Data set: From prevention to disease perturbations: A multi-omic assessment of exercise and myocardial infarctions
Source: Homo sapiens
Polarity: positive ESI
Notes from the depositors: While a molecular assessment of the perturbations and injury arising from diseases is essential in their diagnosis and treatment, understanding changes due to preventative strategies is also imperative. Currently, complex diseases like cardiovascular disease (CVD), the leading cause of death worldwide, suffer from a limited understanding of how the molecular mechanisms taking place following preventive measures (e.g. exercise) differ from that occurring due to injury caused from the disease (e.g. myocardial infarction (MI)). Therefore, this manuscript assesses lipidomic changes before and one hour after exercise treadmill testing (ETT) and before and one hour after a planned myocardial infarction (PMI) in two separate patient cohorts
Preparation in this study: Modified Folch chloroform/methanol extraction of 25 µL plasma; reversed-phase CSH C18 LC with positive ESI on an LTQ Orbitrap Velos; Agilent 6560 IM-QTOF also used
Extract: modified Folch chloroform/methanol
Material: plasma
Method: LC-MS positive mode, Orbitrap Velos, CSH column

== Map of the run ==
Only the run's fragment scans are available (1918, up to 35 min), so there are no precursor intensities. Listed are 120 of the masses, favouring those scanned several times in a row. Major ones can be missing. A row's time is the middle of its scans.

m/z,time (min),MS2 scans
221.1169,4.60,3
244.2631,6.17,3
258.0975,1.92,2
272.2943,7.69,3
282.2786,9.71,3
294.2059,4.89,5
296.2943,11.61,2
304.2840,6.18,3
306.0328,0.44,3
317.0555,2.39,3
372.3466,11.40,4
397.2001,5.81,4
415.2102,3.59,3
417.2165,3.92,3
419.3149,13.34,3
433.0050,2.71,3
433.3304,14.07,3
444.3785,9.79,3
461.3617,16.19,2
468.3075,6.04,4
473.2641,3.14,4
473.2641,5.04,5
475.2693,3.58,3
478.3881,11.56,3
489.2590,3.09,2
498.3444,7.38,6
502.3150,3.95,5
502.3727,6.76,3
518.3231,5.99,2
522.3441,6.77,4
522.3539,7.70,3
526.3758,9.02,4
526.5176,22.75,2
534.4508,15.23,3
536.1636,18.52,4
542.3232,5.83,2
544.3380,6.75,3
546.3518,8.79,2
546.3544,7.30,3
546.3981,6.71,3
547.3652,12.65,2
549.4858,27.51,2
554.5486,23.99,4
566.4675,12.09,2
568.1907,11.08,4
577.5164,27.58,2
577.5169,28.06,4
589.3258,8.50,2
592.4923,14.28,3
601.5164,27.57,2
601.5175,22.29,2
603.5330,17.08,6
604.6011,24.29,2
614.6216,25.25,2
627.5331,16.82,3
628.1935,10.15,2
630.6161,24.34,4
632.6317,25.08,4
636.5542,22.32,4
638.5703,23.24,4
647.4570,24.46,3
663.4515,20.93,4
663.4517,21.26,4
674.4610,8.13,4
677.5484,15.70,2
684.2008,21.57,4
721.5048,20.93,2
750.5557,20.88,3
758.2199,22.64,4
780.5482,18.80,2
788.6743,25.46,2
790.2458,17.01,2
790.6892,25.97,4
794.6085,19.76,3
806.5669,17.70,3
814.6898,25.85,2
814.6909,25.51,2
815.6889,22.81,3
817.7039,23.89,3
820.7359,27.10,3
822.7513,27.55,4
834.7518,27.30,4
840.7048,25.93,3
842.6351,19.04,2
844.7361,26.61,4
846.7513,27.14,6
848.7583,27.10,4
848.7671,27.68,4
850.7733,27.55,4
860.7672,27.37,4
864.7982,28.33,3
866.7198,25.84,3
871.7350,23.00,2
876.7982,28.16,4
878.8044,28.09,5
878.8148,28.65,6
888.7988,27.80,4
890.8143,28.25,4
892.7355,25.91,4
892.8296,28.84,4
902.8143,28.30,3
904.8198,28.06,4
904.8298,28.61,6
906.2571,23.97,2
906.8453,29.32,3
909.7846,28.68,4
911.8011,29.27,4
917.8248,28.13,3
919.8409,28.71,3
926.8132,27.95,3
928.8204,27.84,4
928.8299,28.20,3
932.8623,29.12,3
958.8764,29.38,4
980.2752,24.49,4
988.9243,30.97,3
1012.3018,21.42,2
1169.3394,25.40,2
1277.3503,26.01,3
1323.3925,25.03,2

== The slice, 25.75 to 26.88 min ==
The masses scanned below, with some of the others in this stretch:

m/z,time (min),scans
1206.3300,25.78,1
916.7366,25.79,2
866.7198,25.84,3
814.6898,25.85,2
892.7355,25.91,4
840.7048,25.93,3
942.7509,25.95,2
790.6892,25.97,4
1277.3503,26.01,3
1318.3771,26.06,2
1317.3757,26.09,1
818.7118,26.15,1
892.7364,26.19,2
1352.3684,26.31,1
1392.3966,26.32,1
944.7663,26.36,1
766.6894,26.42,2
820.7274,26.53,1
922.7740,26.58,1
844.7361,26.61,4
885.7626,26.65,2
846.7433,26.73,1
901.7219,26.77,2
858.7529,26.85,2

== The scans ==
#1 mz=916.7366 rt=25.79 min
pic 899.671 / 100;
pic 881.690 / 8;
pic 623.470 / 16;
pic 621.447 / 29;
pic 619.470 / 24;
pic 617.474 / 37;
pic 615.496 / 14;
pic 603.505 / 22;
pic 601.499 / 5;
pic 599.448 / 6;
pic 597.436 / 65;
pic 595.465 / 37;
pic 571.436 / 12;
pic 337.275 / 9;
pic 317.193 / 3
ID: Assigned ions: 619.470 C41H63O4+, 617.474 C38H65O6+, 615.496 C39H67O5+. Ion formula probably C59H98NO6+.

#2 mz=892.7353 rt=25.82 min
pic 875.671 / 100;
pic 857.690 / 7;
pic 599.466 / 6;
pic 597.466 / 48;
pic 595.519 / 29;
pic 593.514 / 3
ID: Ion formula probably C57H98NO6+. This scan alone may not settle the call. Much of the strong signal is not assigned to this ion.

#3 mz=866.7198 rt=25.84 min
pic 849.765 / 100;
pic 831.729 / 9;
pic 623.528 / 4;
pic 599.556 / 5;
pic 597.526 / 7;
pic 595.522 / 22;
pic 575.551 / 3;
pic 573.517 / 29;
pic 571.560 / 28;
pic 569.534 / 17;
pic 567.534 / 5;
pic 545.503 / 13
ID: The ion is C55H96NO6+. This scan alone may not settle the call. Much of the strong signal is not assigned to this ion.

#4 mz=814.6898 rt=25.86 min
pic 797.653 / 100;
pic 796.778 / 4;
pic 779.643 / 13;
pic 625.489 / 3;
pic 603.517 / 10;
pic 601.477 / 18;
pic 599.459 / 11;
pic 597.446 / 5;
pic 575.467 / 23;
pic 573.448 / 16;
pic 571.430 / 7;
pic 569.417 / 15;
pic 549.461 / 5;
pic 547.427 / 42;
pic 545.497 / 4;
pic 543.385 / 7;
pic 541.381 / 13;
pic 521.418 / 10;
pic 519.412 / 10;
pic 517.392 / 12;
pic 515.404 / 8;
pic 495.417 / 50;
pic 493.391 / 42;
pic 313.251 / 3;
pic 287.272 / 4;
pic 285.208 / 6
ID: Assigned product ions: 575.467 C36H63O5+, 521.418 C32H57O5+, 495.417 C34H55O2+. Ion formula probably C51H92NO6+.

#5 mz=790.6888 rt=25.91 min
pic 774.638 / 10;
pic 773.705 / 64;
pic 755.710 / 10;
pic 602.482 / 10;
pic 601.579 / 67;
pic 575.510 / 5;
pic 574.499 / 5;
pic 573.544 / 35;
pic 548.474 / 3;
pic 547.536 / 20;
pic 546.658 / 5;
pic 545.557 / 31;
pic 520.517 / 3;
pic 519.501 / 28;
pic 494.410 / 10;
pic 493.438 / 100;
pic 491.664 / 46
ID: Ion formula probably C49H92NO6+.

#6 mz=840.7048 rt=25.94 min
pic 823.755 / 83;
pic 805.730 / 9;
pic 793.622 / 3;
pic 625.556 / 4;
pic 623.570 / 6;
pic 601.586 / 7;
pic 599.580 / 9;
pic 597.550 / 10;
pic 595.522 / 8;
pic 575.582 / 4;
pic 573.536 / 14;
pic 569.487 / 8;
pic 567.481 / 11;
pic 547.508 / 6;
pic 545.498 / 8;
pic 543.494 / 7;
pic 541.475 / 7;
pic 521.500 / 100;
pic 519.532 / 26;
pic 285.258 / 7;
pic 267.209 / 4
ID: Assigned ions: 625.556 C42H73O3+, 573.536 C42H69+, 547.508 C36H67O3+, 285.258 C21H33+. Ion formula probably C53H94NO6+.

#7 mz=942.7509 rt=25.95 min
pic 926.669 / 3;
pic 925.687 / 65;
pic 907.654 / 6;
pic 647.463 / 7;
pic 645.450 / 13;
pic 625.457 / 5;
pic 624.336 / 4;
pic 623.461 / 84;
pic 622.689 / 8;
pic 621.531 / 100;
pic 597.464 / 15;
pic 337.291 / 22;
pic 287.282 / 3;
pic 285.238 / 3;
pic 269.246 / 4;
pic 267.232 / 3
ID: Peaks explained: 645.450 C42H61O5+, 597.464 C42H61O2+. Ion formula probably C61H100NO6+.

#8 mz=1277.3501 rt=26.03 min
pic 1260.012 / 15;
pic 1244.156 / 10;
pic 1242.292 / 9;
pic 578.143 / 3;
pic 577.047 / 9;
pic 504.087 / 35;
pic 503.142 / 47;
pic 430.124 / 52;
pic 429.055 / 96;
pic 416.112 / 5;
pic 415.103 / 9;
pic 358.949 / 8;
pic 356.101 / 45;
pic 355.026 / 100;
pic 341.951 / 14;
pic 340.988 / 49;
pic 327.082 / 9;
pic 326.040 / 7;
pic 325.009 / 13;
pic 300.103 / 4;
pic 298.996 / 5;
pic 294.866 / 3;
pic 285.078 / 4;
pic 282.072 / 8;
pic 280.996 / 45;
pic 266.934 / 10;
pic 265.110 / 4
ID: Reads as siloxane background ion. This scan alone may not settle the call. Confidence 0.93.

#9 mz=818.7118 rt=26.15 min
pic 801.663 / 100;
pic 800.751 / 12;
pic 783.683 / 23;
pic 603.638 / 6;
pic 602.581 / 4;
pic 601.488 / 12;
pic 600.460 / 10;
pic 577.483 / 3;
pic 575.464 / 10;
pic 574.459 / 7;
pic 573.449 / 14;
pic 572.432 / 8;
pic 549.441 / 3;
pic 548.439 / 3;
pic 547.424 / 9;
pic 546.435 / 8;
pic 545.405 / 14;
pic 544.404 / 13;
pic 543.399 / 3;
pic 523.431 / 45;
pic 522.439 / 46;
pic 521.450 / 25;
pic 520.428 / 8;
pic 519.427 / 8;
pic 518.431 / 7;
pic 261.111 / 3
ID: Ion formula probably C51H94NO6+. The selected precursor is its M+2 isotope peak.

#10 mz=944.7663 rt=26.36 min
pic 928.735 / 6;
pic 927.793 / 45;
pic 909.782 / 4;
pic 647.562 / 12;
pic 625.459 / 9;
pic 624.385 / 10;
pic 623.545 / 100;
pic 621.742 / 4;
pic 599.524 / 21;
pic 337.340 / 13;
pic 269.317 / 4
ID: Ion formula probably C61H102NO6+. This scan alone may not settle the call. Confidence 0.88.

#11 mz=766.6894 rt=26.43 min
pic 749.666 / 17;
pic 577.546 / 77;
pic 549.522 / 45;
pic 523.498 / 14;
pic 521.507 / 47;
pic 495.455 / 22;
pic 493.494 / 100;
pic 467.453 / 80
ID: The ion is C47H92NO6+. This scan alone may not settle the call.

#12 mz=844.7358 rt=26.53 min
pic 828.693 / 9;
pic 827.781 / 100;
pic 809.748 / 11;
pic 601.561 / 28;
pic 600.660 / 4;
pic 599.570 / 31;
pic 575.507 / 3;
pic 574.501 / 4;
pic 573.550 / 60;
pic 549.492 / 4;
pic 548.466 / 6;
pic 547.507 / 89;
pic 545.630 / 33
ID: Peaks explained: 574.501 C33H68NO6+, 548.466 C34H62NO4+, 547.507 C36H67O3+. Ion formula probably C53H98NO6+.

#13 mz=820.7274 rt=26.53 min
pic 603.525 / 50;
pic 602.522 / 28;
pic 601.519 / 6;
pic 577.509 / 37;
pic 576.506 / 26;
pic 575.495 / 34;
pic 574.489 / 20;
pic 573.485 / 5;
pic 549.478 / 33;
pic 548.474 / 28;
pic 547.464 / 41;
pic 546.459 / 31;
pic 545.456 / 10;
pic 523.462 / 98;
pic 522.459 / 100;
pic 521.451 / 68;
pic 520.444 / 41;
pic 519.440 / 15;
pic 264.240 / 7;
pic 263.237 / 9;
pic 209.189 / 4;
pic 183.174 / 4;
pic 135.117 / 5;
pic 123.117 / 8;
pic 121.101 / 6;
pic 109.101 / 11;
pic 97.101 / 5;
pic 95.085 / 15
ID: Ion formula probably C51H96NO6+. The selected precursor is its M+2 isotope peak.

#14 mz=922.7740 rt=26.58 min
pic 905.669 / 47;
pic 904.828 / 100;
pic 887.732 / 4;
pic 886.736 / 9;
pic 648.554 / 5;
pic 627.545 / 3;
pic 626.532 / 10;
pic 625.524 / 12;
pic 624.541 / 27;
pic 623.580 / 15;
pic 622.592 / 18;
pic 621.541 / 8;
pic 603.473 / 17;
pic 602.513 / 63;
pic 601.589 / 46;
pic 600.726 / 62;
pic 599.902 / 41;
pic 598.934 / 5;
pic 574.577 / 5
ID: Ion formula probably C59H102NO6+. The selected precursor is its M+2 isotope peak.

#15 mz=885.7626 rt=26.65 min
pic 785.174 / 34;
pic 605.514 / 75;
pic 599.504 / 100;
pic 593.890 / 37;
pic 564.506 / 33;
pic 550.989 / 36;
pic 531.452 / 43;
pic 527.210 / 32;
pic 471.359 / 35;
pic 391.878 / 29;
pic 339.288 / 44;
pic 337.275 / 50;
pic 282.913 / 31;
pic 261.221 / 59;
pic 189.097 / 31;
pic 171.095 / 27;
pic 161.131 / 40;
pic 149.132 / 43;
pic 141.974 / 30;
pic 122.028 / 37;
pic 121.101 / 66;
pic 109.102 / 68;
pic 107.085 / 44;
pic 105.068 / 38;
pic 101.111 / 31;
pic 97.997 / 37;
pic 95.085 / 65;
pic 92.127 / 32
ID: Ion formula probably C55H101N2O6+. Another ion of the same compound would help confirm this. Confidence 0.84.

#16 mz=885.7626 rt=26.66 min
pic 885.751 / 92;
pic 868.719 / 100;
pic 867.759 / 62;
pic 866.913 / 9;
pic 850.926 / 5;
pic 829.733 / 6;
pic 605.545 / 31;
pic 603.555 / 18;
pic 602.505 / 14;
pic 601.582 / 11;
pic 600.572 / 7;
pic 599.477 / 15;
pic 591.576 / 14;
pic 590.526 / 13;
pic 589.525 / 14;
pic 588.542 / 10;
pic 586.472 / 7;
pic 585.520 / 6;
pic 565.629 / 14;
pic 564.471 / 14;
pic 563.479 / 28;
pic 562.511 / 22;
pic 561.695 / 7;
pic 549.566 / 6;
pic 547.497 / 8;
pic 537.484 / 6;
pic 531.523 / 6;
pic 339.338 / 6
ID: Ion formula probably C55H101N2O6+. Another ion of the same compound would help confirm this.

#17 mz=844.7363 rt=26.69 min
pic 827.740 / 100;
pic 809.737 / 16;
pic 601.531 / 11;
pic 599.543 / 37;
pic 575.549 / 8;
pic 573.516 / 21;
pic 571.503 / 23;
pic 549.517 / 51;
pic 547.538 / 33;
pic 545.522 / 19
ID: Ion formula probably C53H98NO6+.

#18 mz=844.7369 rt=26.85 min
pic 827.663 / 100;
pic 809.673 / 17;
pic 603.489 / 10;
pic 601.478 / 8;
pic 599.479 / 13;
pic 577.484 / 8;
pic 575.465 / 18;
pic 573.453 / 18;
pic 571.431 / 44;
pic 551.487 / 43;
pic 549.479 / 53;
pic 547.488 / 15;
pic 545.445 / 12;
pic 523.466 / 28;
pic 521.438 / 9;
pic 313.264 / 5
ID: Fragment formulas: 575.465 C36H63O5+, 573.453 C36H61O5+. Ion formula probably C53H98NO6+. Much of the strong signal is not assigned to this ion.

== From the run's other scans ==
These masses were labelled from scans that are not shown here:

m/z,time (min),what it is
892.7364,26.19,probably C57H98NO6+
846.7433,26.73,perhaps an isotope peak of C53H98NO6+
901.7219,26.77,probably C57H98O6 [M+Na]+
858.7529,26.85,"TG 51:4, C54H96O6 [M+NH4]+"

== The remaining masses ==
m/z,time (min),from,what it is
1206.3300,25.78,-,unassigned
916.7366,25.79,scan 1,tentatively C59H98NO6+
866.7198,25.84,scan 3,probably C55H96NO6+ (the spectrum may be mixed)
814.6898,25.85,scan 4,tentatively C51H92NO6+
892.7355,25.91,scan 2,tentatively C57H98NO6+ (the spectrum may be mixed)
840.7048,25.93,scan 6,tentatively C53H94NO6+
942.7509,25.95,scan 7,tentatively C61H100NO6+
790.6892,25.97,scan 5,tentatively C49H92NO6+
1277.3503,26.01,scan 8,probably a siloxane background ion
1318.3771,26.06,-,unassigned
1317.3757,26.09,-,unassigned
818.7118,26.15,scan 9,perhaps an isotope peak of C51H94NO6+
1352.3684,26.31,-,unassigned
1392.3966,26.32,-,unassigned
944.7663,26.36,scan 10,tentatively C61H102NO6+
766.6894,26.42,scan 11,probably C47H92NO6+
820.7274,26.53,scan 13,perhaps an isotope peak of C51H96NO6+
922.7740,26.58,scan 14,perhaps an isotope peak of C59H102NO6+
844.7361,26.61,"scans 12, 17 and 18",tentatively C53H98NO6+
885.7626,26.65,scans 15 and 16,tentatively C55H101N2O6+